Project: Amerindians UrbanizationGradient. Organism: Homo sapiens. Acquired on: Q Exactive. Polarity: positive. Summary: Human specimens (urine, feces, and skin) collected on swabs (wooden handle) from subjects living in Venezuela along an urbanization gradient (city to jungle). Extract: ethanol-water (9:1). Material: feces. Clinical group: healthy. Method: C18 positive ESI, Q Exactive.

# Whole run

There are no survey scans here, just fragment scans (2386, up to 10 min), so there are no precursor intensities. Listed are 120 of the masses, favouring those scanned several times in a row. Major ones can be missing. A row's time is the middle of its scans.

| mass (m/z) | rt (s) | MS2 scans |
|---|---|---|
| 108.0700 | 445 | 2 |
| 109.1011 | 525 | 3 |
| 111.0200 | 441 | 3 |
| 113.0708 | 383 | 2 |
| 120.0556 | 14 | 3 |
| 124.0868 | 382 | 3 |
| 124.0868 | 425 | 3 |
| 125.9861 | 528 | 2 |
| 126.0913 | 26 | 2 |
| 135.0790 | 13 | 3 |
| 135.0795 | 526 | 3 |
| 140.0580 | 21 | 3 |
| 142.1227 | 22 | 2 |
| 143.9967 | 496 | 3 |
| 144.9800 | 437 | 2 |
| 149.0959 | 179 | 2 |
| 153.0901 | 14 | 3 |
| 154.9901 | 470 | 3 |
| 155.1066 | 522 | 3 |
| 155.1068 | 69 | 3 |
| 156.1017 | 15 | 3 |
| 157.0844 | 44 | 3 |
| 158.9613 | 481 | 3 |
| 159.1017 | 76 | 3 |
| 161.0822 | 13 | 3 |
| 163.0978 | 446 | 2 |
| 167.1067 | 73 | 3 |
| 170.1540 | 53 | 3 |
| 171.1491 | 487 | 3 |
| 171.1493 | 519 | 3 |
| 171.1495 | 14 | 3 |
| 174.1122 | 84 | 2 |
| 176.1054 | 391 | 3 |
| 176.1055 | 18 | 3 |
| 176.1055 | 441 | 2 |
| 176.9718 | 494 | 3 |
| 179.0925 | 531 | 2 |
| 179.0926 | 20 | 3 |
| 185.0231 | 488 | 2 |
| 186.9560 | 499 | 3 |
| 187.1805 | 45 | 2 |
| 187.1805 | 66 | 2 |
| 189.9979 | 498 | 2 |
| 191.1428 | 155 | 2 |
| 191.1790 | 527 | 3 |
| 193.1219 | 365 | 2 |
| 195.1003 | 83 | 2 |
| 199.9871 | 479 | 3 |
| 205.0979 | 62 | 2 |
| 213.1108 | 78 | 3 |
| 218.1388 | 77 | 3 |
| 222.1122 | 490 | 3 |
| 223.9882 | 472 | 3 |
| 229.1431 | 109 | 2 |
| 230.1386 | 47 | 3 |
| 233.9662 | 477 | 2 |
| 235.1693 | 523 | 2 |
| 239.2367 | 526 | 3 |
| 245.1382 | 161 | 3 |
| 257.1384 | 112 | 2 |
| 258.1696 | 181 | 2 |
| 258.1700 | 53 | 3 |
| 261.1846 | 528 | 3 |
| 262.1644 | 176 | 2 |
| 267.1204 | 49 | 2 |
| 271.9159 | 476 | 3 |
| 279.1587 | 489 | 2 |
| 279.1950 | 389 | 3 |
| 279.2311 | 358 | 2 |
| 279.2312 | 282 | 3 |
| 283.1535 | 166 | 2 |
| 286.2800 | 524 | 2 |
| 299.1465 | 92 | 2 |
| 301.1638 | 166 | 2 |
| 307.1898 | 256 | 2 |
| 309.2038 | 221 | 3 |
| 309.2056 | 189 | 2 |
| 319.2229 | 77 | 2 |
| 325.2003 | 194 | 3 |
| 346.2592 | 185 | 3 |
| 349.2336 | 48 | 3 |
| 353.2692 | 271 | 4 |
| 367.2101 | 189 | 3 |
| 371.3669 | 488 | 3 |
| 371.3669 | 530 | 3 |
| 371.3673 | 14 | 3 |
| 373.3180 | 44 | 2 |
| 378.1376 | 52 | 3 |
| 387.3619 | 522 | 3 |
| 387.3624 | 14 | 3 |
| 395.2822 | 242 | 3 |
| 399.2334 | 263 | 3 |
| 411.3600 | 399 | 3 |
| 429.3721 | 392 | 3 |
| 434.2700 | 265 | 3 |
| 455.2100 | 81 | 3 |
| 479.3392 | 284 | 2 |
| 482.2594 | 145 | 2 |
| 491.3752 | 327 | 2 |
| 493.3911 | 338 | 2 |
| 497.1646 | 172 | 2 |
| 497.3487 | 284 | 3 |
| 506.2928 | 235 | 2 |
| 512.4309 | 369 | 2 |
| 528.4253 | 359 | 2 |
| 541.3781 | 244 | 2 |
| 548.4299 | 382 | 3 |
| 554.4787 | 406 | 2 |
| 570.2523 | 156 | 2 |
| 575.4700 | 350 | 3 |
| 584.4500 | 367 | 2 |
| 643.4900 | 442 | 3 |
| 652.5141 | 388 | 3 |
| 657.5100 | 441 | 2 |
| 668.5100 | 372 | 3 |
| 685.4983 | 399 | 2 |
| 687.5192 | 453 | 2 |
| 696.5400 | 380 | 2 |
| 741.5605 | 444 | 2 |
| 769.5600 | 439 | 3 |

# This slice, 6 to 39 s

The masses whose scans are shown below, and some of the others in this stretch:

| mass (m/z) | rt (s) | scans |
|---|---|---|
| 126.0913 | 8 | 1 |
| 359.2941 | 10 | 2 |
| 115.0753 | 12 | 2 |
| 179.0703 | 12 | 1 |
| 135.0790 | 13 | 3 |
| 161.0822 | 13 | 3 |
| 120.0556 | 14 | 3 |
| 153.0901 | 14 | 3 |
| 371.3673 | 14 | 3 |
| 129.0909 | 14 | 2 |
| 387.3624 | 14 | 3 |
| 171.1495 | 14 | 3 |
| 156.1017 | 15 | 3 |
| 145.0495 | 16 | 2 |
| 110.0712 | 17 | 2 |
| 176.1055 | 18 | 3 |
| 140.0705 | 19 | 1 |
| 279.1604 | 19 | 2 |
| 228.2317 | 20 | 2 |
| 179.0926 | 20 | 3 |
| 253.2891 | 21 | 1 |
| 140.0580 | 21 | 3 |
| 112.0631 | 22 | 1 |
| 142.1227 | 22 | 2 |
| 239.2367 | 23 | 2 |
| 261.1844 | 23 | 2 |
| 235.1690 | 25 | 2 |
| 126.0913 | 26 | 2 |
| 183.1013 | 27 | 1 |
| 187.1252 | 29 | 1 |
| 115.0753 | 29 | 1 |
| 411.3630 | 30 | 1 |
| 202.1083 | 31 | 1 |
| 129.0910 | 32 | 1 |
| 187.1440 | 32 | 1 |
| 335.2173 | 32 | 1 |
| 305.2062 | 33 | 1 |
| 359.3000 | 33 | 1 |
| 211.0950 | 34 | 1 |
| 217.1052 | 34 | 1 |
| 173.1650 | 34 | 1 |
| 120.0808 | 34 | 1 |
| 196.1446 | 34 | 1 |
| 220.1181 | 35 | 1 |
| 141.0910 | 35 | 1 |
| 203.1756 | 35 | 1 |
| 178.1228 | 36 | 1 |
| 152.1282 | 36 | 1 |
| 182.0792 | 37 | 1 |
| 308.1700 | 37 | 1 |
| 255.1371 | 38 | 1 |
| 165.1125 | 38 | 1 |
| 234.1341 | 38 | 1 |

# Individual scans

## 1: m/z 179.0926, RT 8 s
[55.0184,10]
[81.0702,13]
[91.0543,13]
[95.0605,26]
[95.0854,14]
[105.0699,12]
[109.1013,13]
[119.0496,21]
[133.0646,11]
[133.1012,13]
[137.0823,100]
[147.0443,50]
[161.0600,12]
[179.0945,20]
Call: Likely formula C8H10N4O ([M+H]+, ion C8H11N4O+). A better scan would help confirm this. Confidence 0.77.
Peak formulas, by exact mass:
- 55.0184: C3H3O+
- 81.0702: C6H9+ (loss of C2H2N4O)
- 95.0605: C5H7N2+ (loss of C3H4N2O)
- 133.0646: C7H7N3+•
- 137.0823: C6H9N4+ (loss of C2H2O)
- 179.0945: precursor

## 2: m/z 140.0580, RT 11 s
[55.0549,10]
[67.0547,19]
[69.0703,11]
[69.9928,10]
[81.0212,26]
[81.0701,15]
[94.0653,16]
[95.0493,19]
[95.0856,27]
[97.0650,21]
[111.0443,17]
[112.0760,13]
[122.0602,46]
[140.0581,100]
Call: By mass alone: 94.0653 C6H8N+, 67.0547 C5H7+.

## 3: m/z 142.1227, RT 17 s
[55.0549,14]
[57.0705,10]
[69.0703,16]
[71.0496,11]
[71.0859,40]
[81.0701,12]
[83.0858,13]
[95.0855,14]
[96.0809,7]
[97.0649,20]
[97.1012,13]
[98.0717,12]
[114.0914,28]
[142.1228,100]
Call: The ion is C8H16NO+. Confidence 0.99.
Peak formulas, by exact mass:
- 55.0549: C4H7+ (loss of C4H9NO)
- 57.0705: C4H9+ (loss of C4H7NO)
- 69.0703: C5H9+ (loss of C3H7NO)
- 71.0496: C4H7O+ (loss of C4H9N)
- 71.0859: C5H11+ (loss of C3H5NO)
- 81.0701: C6H9+ (loss of C2H7NO)
- 83.0858: C6H11+ (loss of C2H5NO)
- 95.0855: C7H11+ (loss of CH5NO)
- 96.0809: C6H10N+ (loss of C2H6O)
- 97.0649: C6H9O+ (loss of C2H7N)
- 97.1012: C7H13+ (loss of CH3NO)
- 114.0914: C6H12NO+ (loss of C2H4)
- 142.1228: precursor

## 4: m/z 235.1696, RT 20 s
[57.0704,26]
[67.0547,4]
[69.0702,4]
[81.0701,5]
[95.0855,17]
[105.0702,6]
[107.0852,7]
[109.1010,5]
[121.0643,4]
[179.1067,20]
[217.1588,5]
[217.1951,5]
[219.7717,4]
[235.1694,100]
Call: The ion is C15H23O2+. Confidence 1.00.
Peak formulas, by exact mass:
- 57.0704: C4H9+
- 67.0547: C5H7+
- 69.0702: C5H9+
- 81.0701: C6H9+
- 95.0855: C7H11+
- 105.0702: C8H9+
- 107.0852: C8H11+
- 109.1010: C8H13+
- 121.0643: C8H9O+
- 179.1067: C11H15O2+ (loss of C4H8)
- 217.1588: C15H21O+ (loss of H2O)
- 235.1694: precursor

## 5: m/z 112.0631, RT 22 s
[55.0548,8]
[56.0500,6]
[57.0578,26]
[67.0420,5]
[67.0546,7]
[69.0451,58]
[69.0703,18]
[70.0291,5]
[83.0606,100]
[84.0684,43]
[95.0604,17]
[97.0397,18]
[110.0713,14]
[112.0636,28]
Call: Precursor loses CO to 84.0684. By mass alone: 97.0397 C4H5N2O+, 95.0604 C5H7N2+, 83.0606 C4H7N2+, 70.0291 C3H4NO+, 69.0451 C3H5N2+, 67.0546 C5H7+, 56.0500 C3H6N+, 55.0548 C4H7+.

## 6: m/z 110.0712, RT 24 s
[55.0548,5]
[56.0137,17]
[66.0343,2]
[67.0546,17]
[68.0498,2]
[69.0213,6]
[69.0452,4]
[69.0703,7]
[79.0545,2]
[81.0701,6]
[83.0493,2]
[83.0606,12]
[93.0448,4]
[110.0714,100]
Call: Likely formula C5H7N3 ([M+H]+, ion C5H8N3+).

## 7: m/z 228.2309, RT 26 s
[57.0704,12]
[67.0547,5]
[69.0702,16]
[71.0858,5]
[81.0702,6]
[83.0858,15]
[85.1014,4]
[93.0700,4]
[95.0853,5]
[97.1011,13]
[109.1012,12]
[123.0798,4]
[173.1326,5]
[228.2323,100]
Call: The ion is C14H30NO+. Confidence 0.95.
Peak formulas, by exact mass:
- 57.0704: C4H9+
- 67.0547: C5H7+
- 69.0702: C5H9+
- 71.0858: C5H11+
- 81.0702: C6H9+
- 83.0858: C6H11+
- 85.1014: C6H13+
- 93.0700: C7H9+
- 95.0853: C7H11+
- 97.1011: C7H13+
- 109.1012: C8H13+
- 228.2323: precursor

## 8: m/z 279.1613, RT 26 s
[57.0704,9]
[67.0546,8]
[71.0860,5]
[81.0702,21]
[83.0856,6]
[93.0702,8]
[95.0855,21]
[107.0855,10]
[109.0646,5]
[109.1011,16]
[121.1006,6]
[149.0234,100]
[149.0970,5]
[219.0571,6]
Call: Likely formula C16H22O4 ([M+H]+, ion C16H23O4+). Confidence 0.97. Class: Benzene and substituted derivatives.
Peak formulas, by exact mass:
- 57.0704: C4H9+
- 67.0546: C5H7+
- 71.0860: C5H11+
- 81.0702: C6H9+
- 83.0856: C6H11+
- 93.0702: C7H9+
- 95.0855: C7H11+
- 107.0855: C8H11+
- 109.0646: C7H9O+
- 109.1011: C8H13+
- 149.0234: C8H5O3+
- 149.0970: C10H13O+

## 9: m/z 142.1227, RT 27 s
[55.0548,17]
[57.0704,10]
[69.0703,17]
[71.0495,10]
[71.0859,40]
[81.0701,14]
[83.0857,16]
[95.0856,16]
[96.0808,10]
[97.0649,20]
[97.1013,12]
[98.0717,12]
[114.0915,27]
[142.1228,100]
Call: The ion is C8H16NO+. Confidence 0.99.
Peak formulas, by exact mass:
- 55.0548: C4H7+ (loss of C4H9NO)
- 57.0704: C4H9+ (loss of C4H7NO)
- 69.0703: C5H9+ (loss of C3H7NO)
- 71.0495: C4H7O+ (loss of C4H9N)
- 71.0859: C5H11+ (loss of C3H5NO)
- 81.0701: C6H9+ (loss of C2H7NO)
- 83.0857: C6H11+ (loss of C2H5NO)
- 95.0856: C7H11+ (loss of CH5NO)
- 96.0808: C6H10N+ (loss of C2H6O)
- 97.0649: C6H9O+ (loss of C2H7N)
- 97.1013: C7H13+ (loss of CH3NO)
- 114.0915: C6H12NO+ (loss of C2H4)
- 142.1228: precursor

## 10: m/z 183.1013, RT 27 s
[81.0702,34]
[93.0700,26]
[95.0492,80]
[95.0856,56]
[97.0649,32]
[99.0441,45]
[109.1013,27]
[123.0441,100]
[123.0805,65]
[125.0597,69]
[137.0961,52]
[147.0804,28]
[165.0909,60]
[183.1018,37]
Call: The ion is C10H15O3+. Confidence 1.00.
Peak formulas, by exact mass:
- 81.0702: C6H9+
- 93.0700: C7H9+ (loss of C3H6O3)
- 95.0492: C6H7O+ (loss of C4H8O2)
- 95.0856: C7H11+ (loss of C3H4O3)
- 97.0649: C6H9O+ (loss of C4H6O2)
- 99.0441: C5H7O2+ (loss of C5H8O)
- 109.1013: C8H13+ (loss of C2H2O3)
- 123.0441: C7H7O2+ (loss of C3H8O)
- 125.0597: C7H9O2+ (loss of C3H6O)
- 137.0961: C9H13O+ (loss of CH2O2)
- 147.0804: C10H11O+ (loss of 2 H2O)
- 165.0909: C10H13O2+ (loss of H2O)
- 183.1018: precursor

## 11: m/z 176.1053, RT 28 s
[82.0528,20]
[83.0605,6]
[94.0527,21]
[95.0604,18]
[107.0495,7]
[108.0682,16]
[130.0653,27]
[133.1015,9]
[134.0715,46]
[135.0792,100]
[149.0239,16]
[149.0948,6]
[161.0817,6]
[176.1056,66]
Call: Ion formula probably C9H15NNaO+. This ion alone may not settle the call.

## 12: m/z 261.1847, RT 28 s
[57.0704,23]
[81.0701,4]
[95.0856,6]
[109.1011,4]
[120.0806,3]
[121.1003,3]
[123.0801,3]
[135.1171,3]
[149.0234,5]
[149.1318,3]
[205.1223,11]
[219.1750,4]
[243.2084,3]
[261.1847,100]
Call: Formula candidates: C17H25O2+, score 0.70. Under C17H25O2+: assigned ions: 219.1750 C15H23O+, 205.1223 C13H17O2+, 149.1318 C11H17+, 109.1011 C8H13+, 95.0856 C7H11+, 81.0701 C6H9+, 57.0704 C4H9+. Precursor loses C2H2O to 219.1750, C4H8 to 205.1223.

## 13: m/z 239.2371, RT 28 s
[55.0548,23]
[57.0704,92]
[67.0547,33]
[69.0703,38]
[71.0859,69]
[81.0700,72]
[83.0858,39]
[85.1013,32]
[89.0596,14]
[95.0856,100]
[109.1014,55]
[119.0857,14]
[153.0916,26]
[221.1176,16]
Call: Level 3: related to the [M+H-H2O]+ ion of stearic acid, CCCCCCCCCCCCCCCCCC(=O)O, with -C2H4 (-28.0313 Da). Ion formula C16H31O+. The link is tentative.
Peak formulas, by exact mass:
- 55.0548: C4H7+
- 57.0704: C4H9+
- 67.0547: C5H7+
- 69.0703: C5H9+
- 71.0859: C5H11+
- 81.0700: C6H9+
- 83.0858: C6H11+
- 85.1013: C6H13+
- 95.0856: C7H11+
- 109.1014: C8H13+

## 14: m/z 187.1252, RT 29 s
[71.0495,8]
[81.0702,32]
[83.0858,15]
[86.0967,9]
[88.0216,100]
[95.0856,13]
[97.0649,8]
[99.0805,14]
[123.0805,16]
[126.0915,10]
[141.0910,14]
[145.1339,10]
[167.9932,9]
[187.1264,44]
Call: Ion formula probably C9H19N2S+. Confidence 0.58.
Peak formulas, by exact mass:
- 81.0702: C6H9+
- 83.0858: C6H11+
- 86.0967: C5H12N+
- 88.0216: C3H6NS+ (loss of C6H13N)
- 95.0856: C7H11+ (loss of C2H8N2S)
- 187.1264: precursor
Ranked candidates for C9H18N2S [M+H]+:
- 3-cyclohexyl-1,1-dimethylthiourea, CN(C)C(=S)NC1CCCCC1 49%
- other 51%

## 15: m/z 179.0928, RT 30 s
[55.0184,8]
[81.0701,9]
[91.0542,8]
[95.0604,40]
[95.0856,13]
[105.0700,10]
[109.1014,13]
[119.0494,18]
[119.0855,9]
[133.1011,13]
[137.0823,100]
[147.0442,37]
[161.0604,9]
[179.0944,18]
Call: Likely formula C8H10N4O ([M+H]+, ion C8H11N4O+). A better scan would help confirm this. Confidence 0.76.
Peak formulas, by exact mass:
- 55.0184: C3H3O+
- 81.0701: C6H9+ (loss of C2H2N4O)
- 95.0604: C5H7N2+ (loss of C3H4N2O)
- 137.0823: C6H9N4+ (loss of C2H2O)
- 179.0944: precursor

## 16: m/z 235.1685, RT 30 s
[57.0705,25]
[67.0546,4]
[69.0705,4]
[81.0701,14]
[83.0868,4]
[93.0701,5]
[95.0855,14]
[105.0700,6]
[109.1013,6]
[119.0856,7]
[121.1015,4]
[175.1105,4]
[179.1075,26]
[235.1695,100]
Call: [M+H]+ of C15H22O2; probably 3,5-Ditert-butyl-4-hydroxybenzaldehyde, CC(C)(C)c1cc(C=O)cc(C(C)(C)C)c1O or a near isomer. Confidence 0.79.
Peak formulas, by exact mass:
- 57.0705: C4H9+
- 67.0546: C5H7+
- 69.0705: C5H9+
- 81.0701: C6H9+
- 93.0701: C7H9+
- 95.0855: C7H11+
- 105.0700: C8H9+
- 109.1013: C8H13+
- 119.0856: C9H11+
- 179.1075: C11H15O2+ (loss of C4H8)
- 235.1695: precursor
Ranked candidates for C15H22O2 [M+H]+:
- 3,5-Ditert-butyl-4-hydroxybenzaldehyde, CC(C)(C)c1cc(C=O)cc(C(C)(C)C)c1O 49%
- 3,5-Di-tert-butylsalicylaldehyde, CC(C)(C)c1cc(C=O)c(O)c(C(C)(C)C)c1 9%
- other 42%

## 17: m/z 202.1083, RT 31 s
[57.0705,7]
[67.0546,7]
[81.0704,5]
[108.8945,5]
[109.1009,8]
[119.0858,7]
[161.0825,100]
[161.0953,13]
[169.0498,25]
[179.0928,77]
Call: The ion is C10H12N5+. Confidence 0.99.
Peak formulas, by exact mass:
- 57.0705: C4H9+
- 67.0546: C5H7+
- 81.0704: C6H9+
- 161.0825: C8H9N4+ (loss of C2H3N)
- 161.0953: C9H11N3+•

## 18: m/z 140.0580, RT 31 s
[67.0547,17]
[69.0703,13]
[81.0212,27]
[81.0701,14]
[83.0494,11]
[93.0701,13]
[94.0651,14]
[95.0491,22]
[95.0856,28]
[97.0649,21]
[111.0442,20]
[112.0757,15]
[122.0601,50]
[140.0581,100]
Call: By mass alone: 94.0651 C6H8N+, 67.0547 C5H7+.

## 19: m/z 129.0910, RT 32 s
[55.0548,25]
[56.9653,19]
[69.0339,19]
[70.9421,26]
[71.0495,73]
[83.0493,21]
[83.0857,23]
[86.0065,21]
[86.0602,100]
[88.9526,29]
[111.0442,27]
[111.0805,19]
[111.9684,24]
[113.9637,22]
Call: Precursor loses H2O to 111.0805, CH2O2 to 83.0857, C2H6O to 83.0493. By mass alone: 86.0602 C4H8NO+, 83.0857 C6H11+, 71.0495 C4H7O+, 69.0339 C4H5O+, 55.0548 C4H7+.

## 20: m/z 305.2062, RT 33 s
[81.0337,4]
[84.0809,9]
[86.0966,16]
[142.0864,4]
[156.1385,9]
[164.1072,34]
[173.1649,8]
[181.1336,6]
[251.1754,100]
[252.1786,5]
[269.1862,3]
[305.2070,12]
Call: Formula candidates: C14H29N2O5+, score 0.87. Top candidate: [M+H]+ of C14H28N2O5. Under C14H29N2O5+: fragment formulas: 251.1754 C14H23N2O2+, 173.1649 C9H21N2O+, 164.1072 C10H14NO+, 156.1385 C9H18NO+, 142.0864 C7H12NO2+, 86.0966 C5H12N+, 84.0809 C5H10N+, 81.0337 C5H5O+. Precursor loses 3 H2O to 251.1754.

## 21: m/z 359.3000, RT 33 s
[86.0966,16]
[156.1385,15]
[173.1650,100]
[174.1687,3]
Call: Formula candidates: C18H39N4O3+, score 0.09. By mass alone: 86.0966 C5H12N+.

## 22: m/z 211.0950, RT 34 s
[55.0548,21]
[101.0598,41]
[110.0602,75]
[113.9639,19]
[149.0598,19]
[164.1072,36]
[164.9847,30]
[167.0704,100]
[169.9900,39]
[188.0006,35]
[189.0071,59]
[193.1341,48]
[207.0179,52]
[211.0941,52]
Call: By mass alone: 55.0548 C4H7+.

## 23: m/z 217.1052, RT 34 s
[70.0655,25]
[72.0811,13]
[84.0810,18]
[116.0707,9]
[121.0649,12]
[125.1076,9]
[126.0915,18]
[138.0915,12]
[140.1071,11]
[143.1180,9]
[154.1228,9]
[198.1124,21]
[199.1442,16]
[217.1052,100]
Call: By mass alone: 84.0810 C5H10N+, 72.0811 C4H10N+, 70.0655 C4H8N+.

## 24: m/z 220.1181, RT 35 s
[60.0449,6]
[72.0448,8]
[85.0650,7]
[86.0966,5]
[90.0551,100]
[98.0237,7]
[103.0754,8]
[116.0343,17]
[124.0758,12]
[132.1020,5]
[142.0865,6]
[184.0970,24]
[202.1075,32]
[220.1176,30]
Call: [M+H]+ of pantothenic acid (C9H17NO5); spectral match. CC(C)(CO)C(O)C(=O)NCCC(=O)O Isomers are not excluded.
Peak formulas, by exact mass:
- 72.0448: C3H6NO+
- 85.0650: C5H9O+
- 86.0966: C5H12N+
- 90.0551: C3H8NO2+
- 98.0237: C4H4NO2+
- 103.0754: C5H11O2+ (*C(O)C(C)(C)CO)
- 116.0343: C4H6NO3+ (*C(=O)NCCC(=O)O)
- 124.0758: C7H10NO+
- 142.0865: C7H12NO2+ (loss of C2H6O3)
- 184.0970: C9H14NO3+ (loss of 2 H2O)
- 202.1075: C9H16NO4+ (loss of H2O)
- 220.1176: precursor

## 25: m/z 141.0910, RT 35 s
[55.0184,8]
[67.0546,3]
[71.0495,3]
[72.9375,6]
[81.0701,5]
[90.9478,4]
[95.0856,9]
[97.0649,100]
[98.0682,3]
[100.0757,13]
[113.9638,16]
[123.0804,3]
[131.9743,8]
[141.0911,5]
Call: The ion is C8H13O2+. Confidence 1.00.
Peak formulas, by exact mass:
- 55.0184: C3H3O+ (loss of C5H10O)
- 81.0701: C6H9+ (loss of C2H4O2)
- 95.0856: C7H11+ (loss of CH2O2)
- 97.0649: C6H9O+ (loss of C2H4O)
- 141.0911: precursor
Ranked candidates for C8H12O2 [M+H]+:
- ethenyl hex-2-enoate, C=COC(=O)C=CCCC 23%
- 6-ethenoxyhex-1-en-3-one, C=COCCCC(=O)C=C 7%
- CCCC=CC(=O)CC=O (in silico) 5%
- 5-oxooct-6-enal, CC=CC(=O)CCCC=O 4%
- ethenyl 4-methylpent-2-enoate, C=COC(=O)C=CC(C)C 4%
- other 57%

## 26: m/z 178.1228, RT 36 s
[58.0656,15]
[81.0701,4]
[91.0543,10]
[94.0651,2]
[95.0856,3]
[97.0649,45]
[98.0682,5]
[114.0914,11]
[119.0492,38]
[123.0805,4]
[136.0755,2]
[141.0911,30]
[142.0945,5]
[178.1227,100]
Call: Tentatively trimethyl(phenacyl)azanium, C[N+](C)(C)CC(=O)c1ccccc1 (C11H16NO, [M]+). Confidence 0.68.
Peak formulas, by exact mass:
- 58.0656: C3H8N+
- 81.0701: C6H9+ (loss of C5H7NO)
- 91.0543: C7H7+ (loss of C4H9NO)
- 94.0651: C6H8N+ (loss of C5H8O)
- 95.0856: C7H11+ (loss of C4H5NO)
- 97.0649: C6H9O+ (loss of C5H7N)
- 114.0914: C6H12NO+ (loss of C5H4)
- 119.0492: C8H7O+ (loss of C3H9N)
- 136.0755: C8H10NO+ (loss of C3H6)
- 178.1227: precursor
Ranked candidates for C11H16NO [M]+:
- trimethyl(phenacyl)azanium, C[N+](C)(C)CC(=O)c1ccccc1 68%
- other 32%

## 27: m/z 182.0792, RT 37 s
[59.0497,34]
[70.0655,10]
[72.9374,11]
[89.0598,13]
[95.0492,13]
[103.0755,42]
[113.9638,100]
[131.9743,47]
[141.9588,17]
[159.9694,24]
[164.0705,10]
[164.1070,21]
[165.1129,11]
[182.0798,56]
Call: Ion formula probably C7H13NNaO3+. This ion alone may not settle the call.

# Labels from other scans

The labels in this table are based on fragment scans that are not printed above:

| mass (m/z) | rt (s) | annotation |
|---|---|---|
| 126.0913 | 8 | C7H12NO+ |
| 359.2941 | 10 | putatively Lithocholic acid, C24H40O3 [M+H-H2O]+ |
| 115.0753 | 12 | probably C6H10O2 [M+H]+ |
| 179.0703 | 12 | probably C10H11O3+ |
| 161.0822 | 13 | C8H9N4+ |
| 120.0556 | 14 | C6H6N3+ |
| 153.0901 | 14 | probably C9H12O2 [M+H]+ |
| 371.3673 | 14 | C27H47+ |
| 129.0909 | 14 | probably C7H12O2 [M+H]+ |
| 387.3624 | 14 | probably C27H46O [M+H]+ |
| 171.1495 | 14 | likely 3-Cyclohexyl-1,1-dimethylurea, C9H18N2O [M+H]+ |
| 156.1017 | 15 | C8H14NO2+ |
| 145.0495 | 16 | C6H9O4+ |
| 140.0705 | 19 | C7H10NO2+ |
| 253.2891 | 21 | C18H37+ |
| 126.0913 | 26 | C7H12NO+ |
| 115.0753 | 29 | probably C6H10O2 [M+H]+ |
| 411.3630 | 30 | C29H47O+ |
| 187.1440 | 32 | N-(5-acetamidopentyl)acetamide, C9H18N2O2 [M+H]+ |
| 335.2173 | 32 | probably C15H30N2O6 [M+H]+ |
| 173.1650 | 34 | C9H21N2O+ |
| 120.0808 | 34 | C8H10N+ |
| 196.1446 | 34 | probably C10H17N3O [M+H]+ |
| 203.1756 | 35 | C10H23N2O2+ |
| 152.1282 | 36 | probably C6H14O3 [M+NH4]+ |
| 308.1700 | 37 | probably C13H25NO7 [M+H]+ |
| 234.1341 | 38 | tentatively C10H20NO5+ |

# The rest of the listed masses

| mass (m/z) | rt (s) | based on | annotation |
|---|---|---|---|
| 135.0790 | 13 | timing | probably [M+H-H2O]+ of the molecule that gives 153.0901 (C9H12O2) |
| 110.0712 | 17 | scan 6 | probably C5H7N3 [M+H]+ |
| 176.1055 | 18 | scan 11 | tentatively C9H15NNaO+ |
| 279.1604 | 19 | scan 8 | probably C16H22O4 [M+H]+ |
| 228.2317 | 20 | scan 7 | C14H30NO+ |
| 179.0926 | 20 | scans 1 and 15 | probably C8H10N4O [M+H]+ |
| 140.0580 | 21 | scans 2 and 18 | unassigned |
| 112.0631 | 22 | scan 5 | unassigned |
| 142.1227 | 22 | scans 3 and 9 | C8H16NO+ |
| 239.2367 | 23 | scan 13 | C16H31O+ |
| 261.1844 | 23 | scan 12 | unassigned |
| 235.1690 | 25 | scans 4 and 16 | likely 3,5-Ditert-butyl-4-hydroxybenzaldehyde or an isomer, C15H22O2 [M+H]+, usually a lab contaminant |
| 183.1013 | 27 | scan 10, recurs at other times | C10H15O3+ (perhaps background, or a peak's tail) |
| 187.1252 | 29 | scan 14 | tentatively C9H19N2S+ |
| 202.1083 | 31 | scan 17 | C10H12N5+ |
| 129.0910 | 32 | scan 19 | unassigned |
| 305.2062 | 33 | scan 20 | unassigned |
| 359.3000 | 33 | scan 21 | unassigned |
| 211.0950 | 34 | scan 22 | unassigned |
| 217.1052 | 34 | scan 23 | unassigned |
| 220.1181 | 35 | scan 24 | putatively pantothenic acid, C9H17NO5 [M+H]+ |
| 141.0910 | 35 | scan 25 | C8H13O2+ |
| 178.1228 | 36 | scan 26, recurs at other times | tentatively trimethyl(phenacyl)azanium, C11H16NO [M]+ (perhaps background, or a peak's tail) |
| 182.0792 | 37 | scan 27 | tentatively C7H13NNaO3+ |
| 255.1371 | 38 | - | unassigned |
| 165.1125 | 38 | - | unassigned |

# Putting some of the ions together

- At 14 s, 2 masses probably come from one molecule, C9H12O2: 153.0901 [M+H]+ and 135.0790 [M+H-H2O]+.